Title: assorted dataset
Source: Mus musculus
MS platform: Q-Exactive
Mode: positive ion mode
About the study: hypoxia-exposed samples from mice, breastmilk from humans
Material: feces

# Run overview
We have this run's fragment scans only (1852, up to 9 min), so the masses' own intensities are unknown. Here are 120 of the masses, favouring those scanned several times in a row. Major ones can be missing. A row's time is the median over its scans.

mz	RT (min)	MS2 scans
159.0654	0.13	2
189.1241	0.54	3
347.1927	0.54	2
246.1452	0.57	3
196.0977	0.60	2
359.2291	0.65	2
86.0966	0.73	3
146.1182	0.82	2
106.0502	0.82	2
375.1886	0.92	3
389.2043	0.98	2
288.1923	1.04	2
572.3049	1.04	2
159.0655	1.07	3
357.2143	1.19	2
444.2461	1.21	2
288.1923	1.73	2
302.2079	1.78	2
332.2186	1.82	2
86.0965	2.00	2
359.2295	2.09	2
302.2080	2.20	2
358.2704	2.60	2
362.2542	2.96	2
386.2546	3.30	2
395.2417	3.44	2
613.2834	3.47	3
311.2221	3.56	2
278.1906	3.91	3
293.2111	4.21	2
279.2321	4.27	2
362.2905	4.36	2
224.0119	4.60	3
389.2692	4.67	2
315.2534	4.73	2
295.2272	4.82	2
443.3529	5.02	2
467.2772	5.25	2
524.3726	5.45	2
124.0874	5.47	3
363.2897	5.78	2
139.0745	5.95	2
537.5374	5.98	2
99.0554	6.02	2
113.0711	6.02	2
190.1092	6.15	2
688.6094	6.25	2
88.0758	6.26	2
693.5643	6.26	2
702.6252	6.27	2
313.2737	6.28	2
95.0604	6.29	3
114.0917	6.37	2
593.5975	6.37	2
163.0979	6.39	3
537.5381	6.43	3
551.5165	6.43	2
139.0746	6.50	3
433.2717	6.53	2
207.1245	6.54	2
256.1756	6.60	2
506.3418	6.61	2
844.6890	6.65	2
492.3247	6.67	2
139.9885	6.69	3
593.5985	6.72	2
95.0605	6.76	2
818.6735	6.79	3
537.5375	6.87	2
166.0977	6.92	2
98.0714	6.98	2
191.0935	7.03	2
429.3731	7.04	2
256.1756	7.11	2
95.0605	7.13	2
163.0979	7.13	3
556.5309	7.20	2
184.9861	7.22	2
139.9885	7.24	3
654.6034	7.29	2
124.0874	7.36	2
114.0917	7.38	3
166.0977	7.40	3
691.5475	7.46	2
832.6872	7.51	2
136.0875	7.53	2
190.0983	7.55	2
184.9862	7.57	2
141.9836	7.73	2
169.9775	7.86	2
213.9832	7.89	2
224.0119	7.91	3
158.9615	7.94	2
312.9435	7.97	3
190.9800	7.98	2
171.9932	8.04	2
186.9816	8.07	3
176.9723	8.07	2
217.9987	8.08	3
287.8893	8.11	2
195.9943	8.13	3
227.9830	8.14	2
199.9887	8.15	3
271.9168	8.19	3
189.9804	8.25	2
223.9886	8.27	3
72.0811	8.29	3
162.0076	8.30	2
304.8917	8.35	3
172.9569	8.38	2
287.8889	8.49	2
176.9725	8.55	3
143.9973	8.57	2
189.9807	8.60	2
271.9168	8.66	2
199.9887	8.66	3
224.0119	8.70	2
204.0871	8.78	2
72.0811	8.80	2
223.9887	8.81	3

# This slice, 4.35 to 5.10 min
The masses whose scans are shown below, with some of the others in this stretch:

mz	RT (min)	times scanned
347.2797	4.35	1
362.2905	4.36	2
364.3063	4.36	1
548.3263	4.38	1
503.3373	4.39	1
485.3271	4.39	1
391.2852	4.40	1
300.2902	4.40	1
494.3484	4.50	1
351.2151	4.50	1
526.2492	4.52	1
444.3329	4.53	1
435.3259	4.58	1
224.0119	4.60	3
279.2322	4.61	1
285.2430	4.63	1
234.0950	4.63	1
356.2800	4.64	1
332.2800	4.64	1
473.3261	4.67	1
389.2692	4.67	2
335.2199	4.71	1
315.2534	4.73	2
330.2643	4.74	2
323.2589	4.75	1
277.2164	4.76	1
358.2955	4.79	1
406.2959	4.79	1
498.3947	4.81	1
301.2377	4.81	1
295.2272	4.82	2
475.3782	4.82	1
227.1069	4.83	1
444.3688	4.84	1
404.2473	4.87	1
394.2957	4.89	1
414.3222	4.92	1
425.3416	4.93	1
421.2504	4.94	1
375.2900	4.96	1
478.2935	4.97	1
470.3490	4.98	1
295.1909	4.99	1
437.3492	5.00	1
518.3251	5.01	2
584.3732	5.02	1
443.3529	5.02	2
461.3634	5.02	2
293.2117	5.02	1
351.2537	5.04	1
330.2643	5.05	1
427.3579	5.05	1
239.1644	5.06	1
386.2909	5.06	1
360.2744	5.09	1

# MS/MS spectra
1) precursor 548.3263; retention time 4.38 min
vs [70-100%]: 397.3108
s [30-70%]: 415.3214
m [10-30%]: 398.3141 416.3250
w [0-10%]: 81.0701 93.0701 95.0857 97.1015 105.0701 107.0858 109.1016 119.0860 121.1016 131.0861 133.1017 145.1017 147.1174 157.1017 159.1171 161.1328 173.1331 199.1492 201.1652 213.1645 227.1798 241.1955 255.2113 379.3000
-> Likely formula C27H46O8S ([M+NH4]+, ion C27H50NO8S+).

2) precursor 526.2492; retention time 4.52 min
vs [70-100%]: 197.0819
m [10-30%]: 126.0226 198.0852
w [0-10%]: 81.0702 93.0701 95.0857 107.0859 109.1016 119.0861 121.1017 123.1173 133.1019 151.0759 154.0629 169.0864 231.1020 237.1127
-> Small ions: 123.1173 C9H15+, 107.0859 C8H11+, 95.0857 C7H11+, 81.0702 C6H9+.

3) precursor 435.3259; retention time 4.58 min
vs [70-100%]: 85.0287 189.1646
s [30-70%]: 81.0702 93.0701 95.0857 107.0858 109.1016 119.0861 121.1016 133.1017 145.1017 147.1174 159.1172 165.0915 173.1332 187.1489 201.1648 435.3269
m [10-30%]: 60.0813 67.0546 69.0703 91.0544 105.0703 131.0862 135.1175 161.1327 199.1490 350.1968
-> Small ions: 173.1332 C13H17+, 161.1327 C12H17+, 159.1172 C12H15+, 147.1174 C11H15+, 145.1017 C11H13+, 135.1175 C10H15+, 133.1017 C10H13+, 131.0862 C10H11+, 121.1016 C9H13+, 119.0861 C9H11+, 109.1016 C8H13+, 107.0858 C8H11+, 105.0703 C8H9+, 95.0857 C7H11+, 93.0701 C7H9+, 91.0544 C7H7+, 85.0287 C4H5O2+, 81.0702 C6H9+, 69.0703 C5H9+, 67.0546 C5H7+, 60.0813 C3H10N+. Commonly read as 91.0544 (benzyl or tropylium), 85.0287 (the acylcarnitine marker), though other structures fit.

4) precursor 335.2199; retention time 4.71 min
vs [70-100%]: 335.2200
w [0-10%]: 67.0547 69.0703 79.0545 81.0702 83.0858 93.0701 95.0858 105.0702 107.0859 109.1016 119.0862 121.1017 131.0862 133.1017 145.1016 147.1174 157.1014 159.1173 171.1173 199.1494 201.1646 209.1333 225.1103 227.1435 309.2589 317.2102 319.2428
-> Best ion formula, uncertain: C18H32NaO4+.
Annotated peaks:
67.0547: C5H7+
69.0703: C5H9+
79.0545: C6H7+
81.0702: C6H9+
83.0858: C6H11+
93.0701: C7H9+
95.0858: C7H11+
105.0702: C8H9+
107.0859: C8H11+
109.1016: C8H13+
119.0862: C9H11+
121.1017: C9H13+
131.0862: C10H11+
133.1017: C10H13+
145.1016: C11H13+
147.1174: C11H15+
157.1014: C12H13+
159.1173: C12H15+
171.1173: C13H15+
199.1494: C15H19+
201.1646: C15H21+
225.1103: C10H18NaO4+
317.2102: C18H30NaO3+ (loss of H2O)
335.2200: C18H32NaO4+ precursor

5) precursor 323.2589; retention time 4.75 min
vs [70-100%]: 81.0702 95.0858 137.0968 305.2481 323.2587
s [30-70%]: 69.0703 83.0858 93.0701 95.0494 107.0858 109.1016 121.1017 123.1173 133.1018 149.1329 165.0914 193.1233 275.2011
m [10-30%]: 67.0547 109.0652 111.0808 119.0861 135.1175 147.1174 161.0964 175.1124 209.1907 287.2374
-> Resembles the [M+H]+ spectrum of FA 20:4 (m/z 305.2475); the precursor differs by +H2O. That gives C20H35O3+. The scaffold is a hypothesis.
Annotated peaks:
67.0547: C5H7+
69.0703: C5H9+
81.0702: C6H9+
83.0858: C6H11+
93.0701: C7H9+
95.0858: C7H11+
107.0858: C8H11+
109.0652: C7H9O+
109.1016: C8H13+
111.0808: C7H11O+
119.0861: C9H11+
121.1017: C9H13+
123.1173: C9H15+
133.1018: C10H13+
135.1175: C10H15+
137.0968: C9H13O+
147.1174: C11H15+
149.1329: C11H17+
161.0964: C11H13O+
165.0914: C10H13O2+
175.1124: C12H15O+
193.1233: C12H17O2+
287.2374: C20H31O+ (loss of 2 H2O)
305.2481: C20H33O2+ (loss of H2O)
323.2587: C20H35O3+ precursor

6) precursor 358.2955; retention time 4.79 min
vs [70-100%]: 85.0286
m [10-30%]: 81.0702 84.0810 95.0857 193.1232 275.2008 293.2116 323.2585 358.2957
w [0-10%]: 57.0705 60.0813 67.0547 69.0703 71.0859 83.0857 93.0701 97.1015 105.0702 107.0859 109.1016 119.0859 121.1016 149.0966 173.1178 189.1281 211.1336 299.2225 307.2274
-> Lipid: CAR 13:0 (C20H39NO4, [M+H]+).
Annotated peaks:
57.0705: C4H9+
60.0813: C3H10N+
67.0547: C5H7+
69.0703: C5H9+
71.0859: C5H11+
81.0702: C6H9+
83.0857: C6H11+
84.0810: C5H10N+
85.0286: C4H5O2+
93.0701: C7H9+
95.0857: C7H11+
97.1015: C7H13+
105.0702: C8H9+
107.0859: C8H11+
109.1016: C8H13+
119.0859: C9H11+
121.1016: C9H13+
149.0966: C10H13O+
173.1178: C9H17O3+
189.1281: C13H17O+
193.1232: C12H17O2+
299.2225: C17H31O4+ (loss of C3H9N)
323.2585: C20H35O3+ (loss of H2O + NH3)
358.2957: C20H40NO4+ precursor

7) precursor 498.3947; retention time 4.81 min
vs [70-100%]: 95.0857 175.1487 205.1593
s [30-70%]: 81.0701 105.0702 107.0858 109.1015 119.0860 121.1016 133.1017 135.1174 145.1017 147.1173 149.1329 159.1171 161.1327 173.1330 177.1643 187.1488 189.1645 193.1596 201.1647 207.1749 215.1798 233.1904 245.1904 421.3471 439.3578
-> Ion formula C32H52NO3+; adduct and structure open.
Annotated peaks:
81.0701: C6H9+
95.0857: C7H11+
105.0702: C8H9+
107.0858: C8H11+
109.1015: C8H13+
119.0860: C9H11+
121.1016: C9H13+
133.1017: C10H13+
135.1174: C10H15+
145.1017: C11H13+
147.1173: C11H15+
149.1329: C11H17+
159.1171: C12H15+
161.1327: C12H17+
173.1330: C13H17+
175.1487: C13H19+
177.1643: C13H21+
187.1488: C14H19+
189.1645: C14H21+
193.1596: C13H21O+
201.1647: C15H21+
205.1593: C14H21O+
207.1749: C14H23O+
215.1798: C16H23+
233.1904: C16H25O+
245.1904: C17H25O+
421.3471: C30H45O+ (loss of C2H7NO2)
439.3578: C30H47O2+ (loss of C2H5NO)

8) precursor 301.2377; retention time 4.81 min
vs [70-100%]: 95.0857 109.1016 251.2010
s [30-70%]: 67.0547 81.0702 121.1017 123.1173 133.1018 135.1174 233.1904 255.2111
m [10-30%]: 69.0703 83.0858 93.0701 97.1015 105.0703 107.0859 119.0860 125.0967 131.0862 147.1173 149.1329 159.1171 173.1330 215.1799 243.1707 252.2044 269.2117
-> Likely formula C17H32O4 ([M+H]+, ion C17H33O4+). Class: Fatty Acyls.
Possible structures for C17H32O4 [M+H]+ (probability):
49% methyl 16-hydroxy-9-oxohexadecanoate, COC(=O)CCCCCCCC(=O)CCCCCCCO
5% methyl 16-hydroxy-8-oxohexadecanoate, COC(=O)CCCCCCC(=O)CCCCCCCCO
46% other
Annotated peaks:
67.0547: C5H7+
69.0703: C5H9+
81.0702: C6H9+
83.0858: C6H11+
93.0701: C7H9+
95.0857: C7H11+
97.1015: C7H13+
105.0703: C8H9+
107.0859: C8H11+
109.1016: C8H13+
119.0860: C9H11+
121.1017: C9H13+
123.1173: C9H15+
125.0967: C8H13O+
131.0862: C10H11+
133.1018: C10H13+
135.1174: C10H15+
147.1173: C11H15+
149.1329: C11H17+
159.1171: C12H15+
215.1799: C16H23+
233.1904: C16H25O+
251.2010: C16H27O2+
269.2117: C16H29O3+ (loss of CH4O)

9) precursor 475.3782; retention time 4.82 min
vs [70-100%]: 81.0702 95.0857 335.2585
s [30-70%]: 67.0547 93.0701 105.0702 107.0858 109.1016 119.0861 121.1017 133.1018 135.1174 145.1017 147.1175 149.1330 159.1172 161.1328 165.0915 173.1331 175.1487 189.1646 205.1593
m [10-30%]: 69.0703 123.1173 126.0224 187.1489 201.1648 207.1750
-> Ion formula C30H51O4+; adduct and structure open. Class: Prenol lipids.
Annotated peaks:
67.0547: C5H7+
69.0703: C5H9+
81.0702: C6H9+
93.0701: C7H9+
95.0857: C7H11+
105.0702: C8H9+
107.0858: C8H11+
109.1016: C8H13+
119.0861: C9H11+
121.1017: C9H13+
123.1173: C9H15+
133.1018: C10H13+
135.1174: C10H15+
145.1017: C11H13+
147.1175: C11H15+
149.1330: C11H17+
159.1172: C12H15+
161.1328: C12H17+
165.0915: C10H13O2+
173.1331: C13H17+
175.1487: C13H19+
187.1489: C14H19+
189.1646: C14H21+
201.1648: C15H21+
205.1593: C14H21O+
207.1750: C14H23O+
335.2585: C21H35O3+

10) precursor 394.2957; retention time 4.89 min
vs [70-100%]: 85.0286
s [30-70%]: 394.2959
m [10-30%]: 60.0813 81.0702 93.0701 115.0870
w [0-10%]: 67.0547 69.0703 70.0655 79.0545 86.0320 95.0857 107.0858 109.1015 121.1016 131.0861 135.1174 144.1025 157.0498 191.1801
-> Ion formula C23H40NO4+; adduct and structure open. Class: Fatty Acyls.
Annotated peaks:
60.0813: C3H10N+
67.0547: C5H7+
69.0703: C5H9+
70.0655: C4H8N+
79.0545: C6H7+
81.0702: C6H9+
85.0286: C4H5O2+
93.0701: C7H9+
95.0857: C7H11+
107.0858: C8H11+
109.1015: C8H13+
121.1016: C9H13+
135.1174: C10H15+
144.1025: C7H14NO2+
157.0498: C7H9O4+
191.1801: C14H23+
394.2959: C23H40NO4+ precursor

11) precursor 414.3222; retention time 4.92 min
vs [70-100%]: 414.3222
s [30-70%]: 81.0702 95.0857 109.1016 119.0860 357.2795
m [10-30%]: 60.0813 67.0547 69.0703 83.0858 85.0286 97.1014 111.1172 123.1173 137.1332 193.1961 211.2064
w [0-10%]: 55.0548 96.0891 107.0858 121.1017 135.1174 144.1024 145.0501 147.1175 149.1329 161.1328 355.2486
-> Ion formula C23H44NO5+; adduct and structure open.
Annotated peaks:
55.0548: C4H7+
60.0813: C3H10N+
67.0547: C5H7+
69.0703: C5H9+
81.0702: C6H9+
83.0858: C6H11+
85.0286: C4H5O2+
95.0857: C7H11+
97.1014: C7H13+
107.0858: C8H11+
109.1016: C8H13+
111.1172: C8H15+
119.0860: C9H11+
121.1017: C9H13+
123.1173: C9H15+
135.1174: C10H15+
137.1332: C10H17+
144.1024: C7H14NO2+
145.0501: C6H9O4+
147.1175: C11H15+
149.1329: C11H17+
161.1328: C12H17+
193.1961: C14H25+
211.2064: C14H27O+
355.2486: C20H35O5+ (loss of C3H9N)
414.3222: C23H44NO5+ precursor

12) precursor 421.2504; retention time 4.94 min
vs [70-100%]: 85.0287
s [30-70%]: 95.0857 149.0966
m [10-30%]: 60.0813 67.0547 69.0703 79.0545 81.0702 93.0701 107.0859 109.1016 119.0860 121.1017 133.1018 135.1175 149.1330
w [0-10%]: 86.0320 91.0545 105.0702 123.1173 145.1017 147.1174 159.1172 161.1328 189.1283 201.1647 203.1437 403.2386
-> Small ions: 161.1328 C12H17+, 159.1172 C12H15+, 149.1330 C11H17+, 149.0966 C10H13O+, 147.1174 C11H15+, 145.1017 C11H13+, 135.1175 C10H15+, 133.1018 C10H13+, 123.1173 C9H15+, 121.1017 C9H13+, 119.0860 C9H11+, 109.1016 C8H13+, 107.0859 C8H11+, 105.0702 C8H9+, 95.0857 C7H11+, 93.0701 C7H9+, 91.0545 C7H7+, 85.0287 C4H5O2+, 81.0702 C6H9+, 79.0545 C6H7+, 69.0703 C5H9+, 67.0547 C5H7+, 60.0813 C3H10N+. Commonly read as 85.0287 (the acylcarnitine marker), though other structures fit. Candidate ion formulas, none certain: C26H33N2O3+, score 0.37.

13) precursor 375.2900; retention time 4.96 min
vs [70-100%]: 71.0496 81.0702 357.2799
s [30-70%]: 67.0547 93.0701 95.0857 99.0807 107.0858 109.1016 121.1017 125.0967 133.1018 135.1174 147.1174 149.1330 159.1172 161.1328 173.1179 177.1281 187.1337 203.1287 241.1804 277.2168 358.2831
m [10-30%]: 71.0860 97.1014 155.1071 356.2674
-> Ion formula C24H39O3+; adduct and structure open.
Annotated peaks:
67.0547: C5H7+
71.0496: C4H7O+
71.0860: C5H11+
81.0702: C6H9+
93.0701: C7H9+
95.0857: C7H11+
97.1014: C7H13+
99.0807: C6H11O+
107.0858: C8H11+
109.1016: C8H13+
121.1017: C9H13+
125.0967: C8H13O+
133.1018: C10H13+
135.1174: C10H15+
147.1174: C11H15+
149.1330: C11H17+
155.1071: C9H15O2+
159.1172: C12H15+
161.1328: C12H17+
173.1179: C9H17O3+
177.1281: C12H17O+
187.1337: C10H19O3+
241.1804: C14H25O3+
277.2168: C18H29O2+ (loss of C6H10O)
357.2799: C24H37O2+ (loss of H2O)

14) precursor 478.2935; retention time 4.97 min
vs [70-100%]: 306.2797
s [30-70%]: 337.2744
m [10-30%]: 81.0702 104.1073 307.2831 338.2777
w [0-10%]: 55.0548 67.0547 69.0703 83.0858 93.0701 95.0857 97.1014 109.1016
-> [M+H]+ of LPE 18:2, C23H44NO7P (rule-based lipid annotation). Double-bond position and branching are not determined.
Annotated peaks:
67.0547: C5H7+
69.0703: C5H9+
81.0702: C6H9+
83.0858: C6H11+
95.0857: C7H11+
109.1016: C8H13+
306.2797: C20H36NO+
337.2744: C21H37O3+

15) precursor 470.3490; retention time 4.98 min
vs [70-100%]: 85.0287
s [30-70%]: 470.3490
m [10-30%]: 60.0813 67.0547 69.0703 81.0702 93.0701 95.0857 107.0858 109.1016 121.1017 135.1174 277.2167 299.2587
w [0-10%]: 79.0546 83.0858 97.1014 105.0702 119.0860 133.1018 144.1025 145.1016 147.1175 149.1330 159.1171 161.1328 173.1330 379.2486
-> CAR 19:2;O2, C26H47NO6, [M+H]+; acylcarnitine by its class-specific fragments.
Annotated peaks:
60.0813: C3H10N+
67.0547: C5H7+
69.0703: C5H9+
79.0546: C6H7+
81.0702: C6H9+
83.0858: C6H11+
85.0287: C4H5O2+
93.0701: C7H9+
95.0857: C7H11+
97.1014: C7H13+
105.0702: C8H9+
107.0858: C8H11+
109.1016: C8H13+
119.0860: C9H11+
121.1017: C9H13+
133.1018: C10H13+
135.1174: C10H15+
144.1025: C7H14NO2+
145.1016: C11H13+
147.1175: C11H15+
149.1330: C11H17+
159.1171: C12H15+
161.1328: C12H17+
173.1330: C13H17+
277.2167: C18H29O2+
299.2587: C18H35O3+
470.3490: C26H48NO6+ precursor

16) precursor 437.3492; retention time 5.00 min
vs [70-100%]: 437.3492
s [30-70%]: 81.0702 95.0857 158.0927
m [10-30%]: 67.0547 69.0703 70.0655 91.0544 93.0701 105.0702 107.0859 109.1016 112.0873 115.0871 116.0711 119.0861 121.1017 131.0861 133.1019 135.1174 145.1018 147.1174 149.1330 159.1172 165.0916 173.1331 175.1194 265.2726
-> Tentative: FA 18:2 amide of arginine (C24H44N4O3, [M+H]+).
Annotated peaks:
67.0547: C5H7+
69.0703: C5H9+
70.0655: C4H8N+
81.0702: C6H9+
93.0701: C7H9+
95.0857: C7H11+
105.0702: C8H9+
107.0859: C8H11+
109.1016: C8H13+
112.0873: C5H10N3+
115.0871: C5H11N2O+
116.0711: C5H10NO2+
119.0861: C9H11+
121.1017: C9H13+
131.0861: C10H11+
133.1019: C10H13+
145.1018: C11H13+
147.1174: C11H15+
149.1330: C11H17+
158.0927: C6H12N3O2+
159.1172: C12H15+
165.0916: C10H13O2+
173.1331: C13H17+
175.1194: C6H15N4O2+
437.3492: C24H45N4O3+ precursor

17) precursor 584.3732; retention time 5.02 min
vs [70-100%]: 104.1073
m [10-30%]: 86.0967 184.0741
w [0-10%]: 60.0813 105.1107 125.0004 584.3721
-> Best ion formula, uncertain: C31H55NO7P+.
Annotated peaks:
60.0813: C3H10N+
86.0967: C5H12N+
104.1073: C5H14NO+
125.0004: C2H6O4P+
184.0741: C5H15NO4P+
584.3721: C31H55NO7P+ precursor

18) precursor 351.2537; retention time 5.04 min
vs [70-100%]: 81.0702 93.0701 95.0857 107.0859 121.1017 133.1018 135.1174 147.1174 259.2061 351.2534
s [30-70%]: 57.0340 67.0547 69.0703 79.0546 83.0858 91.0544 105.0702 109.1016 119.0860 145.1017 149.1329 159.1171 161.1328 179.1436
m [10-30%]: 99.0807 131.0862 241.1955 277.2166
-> Ion formula C21H35O4+; adduct and structure open.
Annotated peaks:
57.0340: C3H5O+
67.0547: C5H7+
69.0703: C5H9+
79.0546: C6H7+
81.0702: C6H9+
83.0858: C6H11+
91.0544: C7H7+
93.0701: C7H9+
95.0857: C7H11+
99.0807: C6H11O+
105.0702: C8H9+
107.0859: C8H11+
109.1016: C8H13+
119.0860: C9H11+
121.1017: C9H13+
131.0862: C10H11+
133.1018: C10H13+
135.1174: C10H15+
145.1017: C11H13+
147.1174: C11H15+
149.1329: C11H17+
159.1171: C12H15+
161.1328: C12H17+
179.1436: C12H19O+
241.1955: C18H25+
259.2061: C18H27O+ (loss of C3H8O3)
277.2166: C18H29O2+ (loss of C3H6O2)
351.2534: C21H35O4+ precursor

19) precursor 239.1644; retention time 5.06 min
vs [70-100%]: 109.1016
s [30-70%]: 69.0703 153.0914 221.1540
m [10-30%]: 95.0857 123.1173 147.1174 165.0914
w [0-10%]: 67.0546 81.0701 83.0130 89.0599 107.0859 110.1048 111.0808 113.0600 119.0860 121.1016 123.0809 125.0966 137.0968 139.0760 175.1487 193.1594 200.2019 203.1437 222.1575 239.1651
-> Level 3: related to the [M+H]+ ion of 6-[(2Z)-pent-2-en-1-yl]oxan-2-one, CCC=CCC1CCCC(=O)O1, with +C4H6O (+70.0419 Da). Formula C14H22O3, [M+H]+. The link is tentative.
Annotated peaks:
67.0546: C5H7+
69.0703: C5H9+
81.0701: C6H9+
95.0857: C7H11+
107.0859: C8H11+
109.1016: C8H13+
111.0808: C7H11O+
113.0600: C6H9O2+
123.0809: C8H11O+
123.1173: C9H15+
125.0966: C8H13O+
137.0968: C9H13O+
139.0760: C8H11O2+
153.0914: C9H13O2+ (loss of C5H10O)
165.0914: C10H13O2+ (loss of C4H10O)
193.1594: C13H21O+ (loss of CH2O2)
203.1437: C14H19O+ (loss of 2 H2O)
221.1540: C14H21O2+ (loss of H2O)
239.1651: C14H23O3+ precursor

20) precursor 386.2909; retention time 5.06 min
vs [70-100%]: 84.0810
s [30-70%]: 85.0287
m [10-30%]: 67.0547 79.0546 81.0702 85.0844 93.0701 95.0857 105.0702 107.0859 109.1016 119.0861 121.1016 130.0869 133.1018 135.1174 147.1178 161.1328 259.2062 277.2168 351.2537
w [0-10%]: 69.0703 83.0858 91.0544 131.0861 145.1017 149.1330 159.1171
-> Ion formula C21H40NO5+; adduct and structure open. Class: Fatty Acyls.
Annotated peaks:
67.0547: C5H7+
69.0703: C5H9+
79.0546: C6H7+
81.0702: C6H9+
83.0858: C6H11+
85.0287: C4H5O2+
91.0544: C7H7+
93.0701: C7H9+
95.0857: C7H11+
105.0702: C8H9+
107.0859: C8H11+
109.1016: C8H13+
119.0861: C9H11+
121.1016: C9H13+
131.0861: C10H11+
133.1018: C10H13+
135.1174: C10H15+
145.1017: C11H13+
147.1178: C11H15+
149.1330: C11H17+
159.1171: C12H15+
161.1328: C12H17+
259.2062: C18H27O+
277.2168: C18H29O2+
351.2537: C21H35O4+ (loss of H2O + NH3)

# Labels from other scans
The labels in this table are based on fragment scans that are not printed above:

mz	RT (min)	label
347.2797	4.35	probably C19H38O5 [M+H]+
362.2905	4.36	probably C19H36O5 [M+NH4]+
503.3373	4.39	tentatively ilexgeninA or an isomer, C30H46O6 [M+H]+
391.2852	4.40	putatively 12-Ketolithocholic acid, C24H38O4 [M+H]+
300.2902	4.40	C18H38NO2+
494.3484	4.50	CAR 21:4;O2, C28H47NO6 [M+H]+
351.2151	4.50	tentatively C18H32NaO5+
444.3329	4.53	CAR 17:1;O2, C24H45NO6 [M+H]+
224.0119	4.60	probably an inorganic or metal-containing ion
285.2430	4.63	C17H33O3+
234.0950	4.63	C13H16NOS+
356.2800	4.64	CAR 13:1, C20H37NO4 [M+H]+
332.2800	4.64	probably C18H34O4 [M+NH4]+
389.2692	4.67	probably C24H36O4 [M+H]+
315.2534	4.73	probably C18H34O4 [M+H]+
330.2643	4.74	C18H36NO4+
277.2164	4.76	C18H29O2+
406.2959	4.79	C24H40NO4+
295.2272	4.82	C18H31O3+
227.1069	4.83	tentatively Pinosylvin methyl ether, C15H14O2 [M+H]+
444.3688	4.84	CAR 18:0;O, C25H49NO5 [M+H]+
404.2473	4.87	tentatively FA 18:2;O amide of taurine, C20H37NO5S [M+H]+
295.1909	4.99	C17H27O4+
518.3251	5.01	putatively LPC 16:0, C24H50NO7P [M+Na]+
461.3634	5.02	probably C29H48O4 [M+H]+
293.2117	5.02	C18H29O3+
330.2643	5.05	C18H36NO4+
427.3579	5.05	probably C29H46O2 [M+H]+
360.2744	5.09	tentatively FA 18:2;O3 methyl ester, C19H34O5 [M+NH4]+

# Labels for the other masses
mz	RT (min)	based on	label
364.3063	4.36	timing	probably [M+NH4]+ of the molecule that gives 347.2797 (C19H38O5)
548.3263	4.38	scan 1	probably C27H46O8S [M+NH4]+
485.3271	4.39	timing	probably [M+H-H2O]+ of the molecule that gives 503.3373 (tentatively ilexgeninA or an isomer)
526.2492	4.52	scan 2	not assigned
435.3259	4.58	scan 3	not assigned
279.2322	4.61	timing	probably [M+H-2H2O]+ of the molecule that gives 332.2800 (C18H34O4)
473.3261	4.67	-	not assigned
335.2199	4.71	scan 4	tentatively C18H32NaO4+
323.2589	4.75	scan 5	C20H35O3+
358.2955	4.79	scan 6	CAR 13:0, C20H39NO4 [M+H]+
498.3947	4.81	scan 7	C32H52NO3+
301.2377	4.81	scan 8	probably C17H32O4 [M+H]+
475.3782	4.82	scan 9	C30H51O4+
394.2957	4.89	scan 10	C23H40NO4+
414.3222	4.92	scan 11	C23H44NO5+
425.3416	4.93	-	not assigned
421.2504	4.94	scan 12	not assigned
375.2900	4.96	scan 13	C24H39O3+
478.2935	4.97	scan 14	LPE 18:2, C23H44NO7P [M+H]+
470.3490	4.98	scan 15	CAR 19:2;O2, C26H47NO6 [M+H]+
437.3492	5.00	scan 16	tentatively FA 18:2 amide of arginine or an isomer, C24H44N4O3 [M+H]+
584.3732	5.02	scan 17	tentatively C31H55NO7P+
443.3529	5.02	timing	probably [M+H-H2O]+ of the molecule that gives 461.3634 (C29H48O4)
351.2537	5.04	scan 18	C21H35O4+
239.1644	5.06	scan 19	probably C14H22O3 [M+H]+
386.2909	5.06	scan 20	C21H40NO5+

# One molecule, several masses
- At 4.35 min, 2 masses probably come from one molecule, C19H38O5: 347.2797 [M+H]+ and 364.3063 [M+NH4]+.
- At 4.39 min, 2 masses probably come from one molecule, tentatively ilexgeninA or an isomer (C30H46O6): 503.3373 [M+H]+ and 485.3271 [M+H-H2O]+.
- At 4.64 min, 2 masses probably come from one molecule, C18H34O4: 332.2800 [M+NH4]+ and 279.2322 [M+H-2H2O]+.
- At 5.02 min, 2 masses probably come from one molecule, C29H48O4: 461.3634 [M+H]+ and 443.3529 [M+H-H2O]+.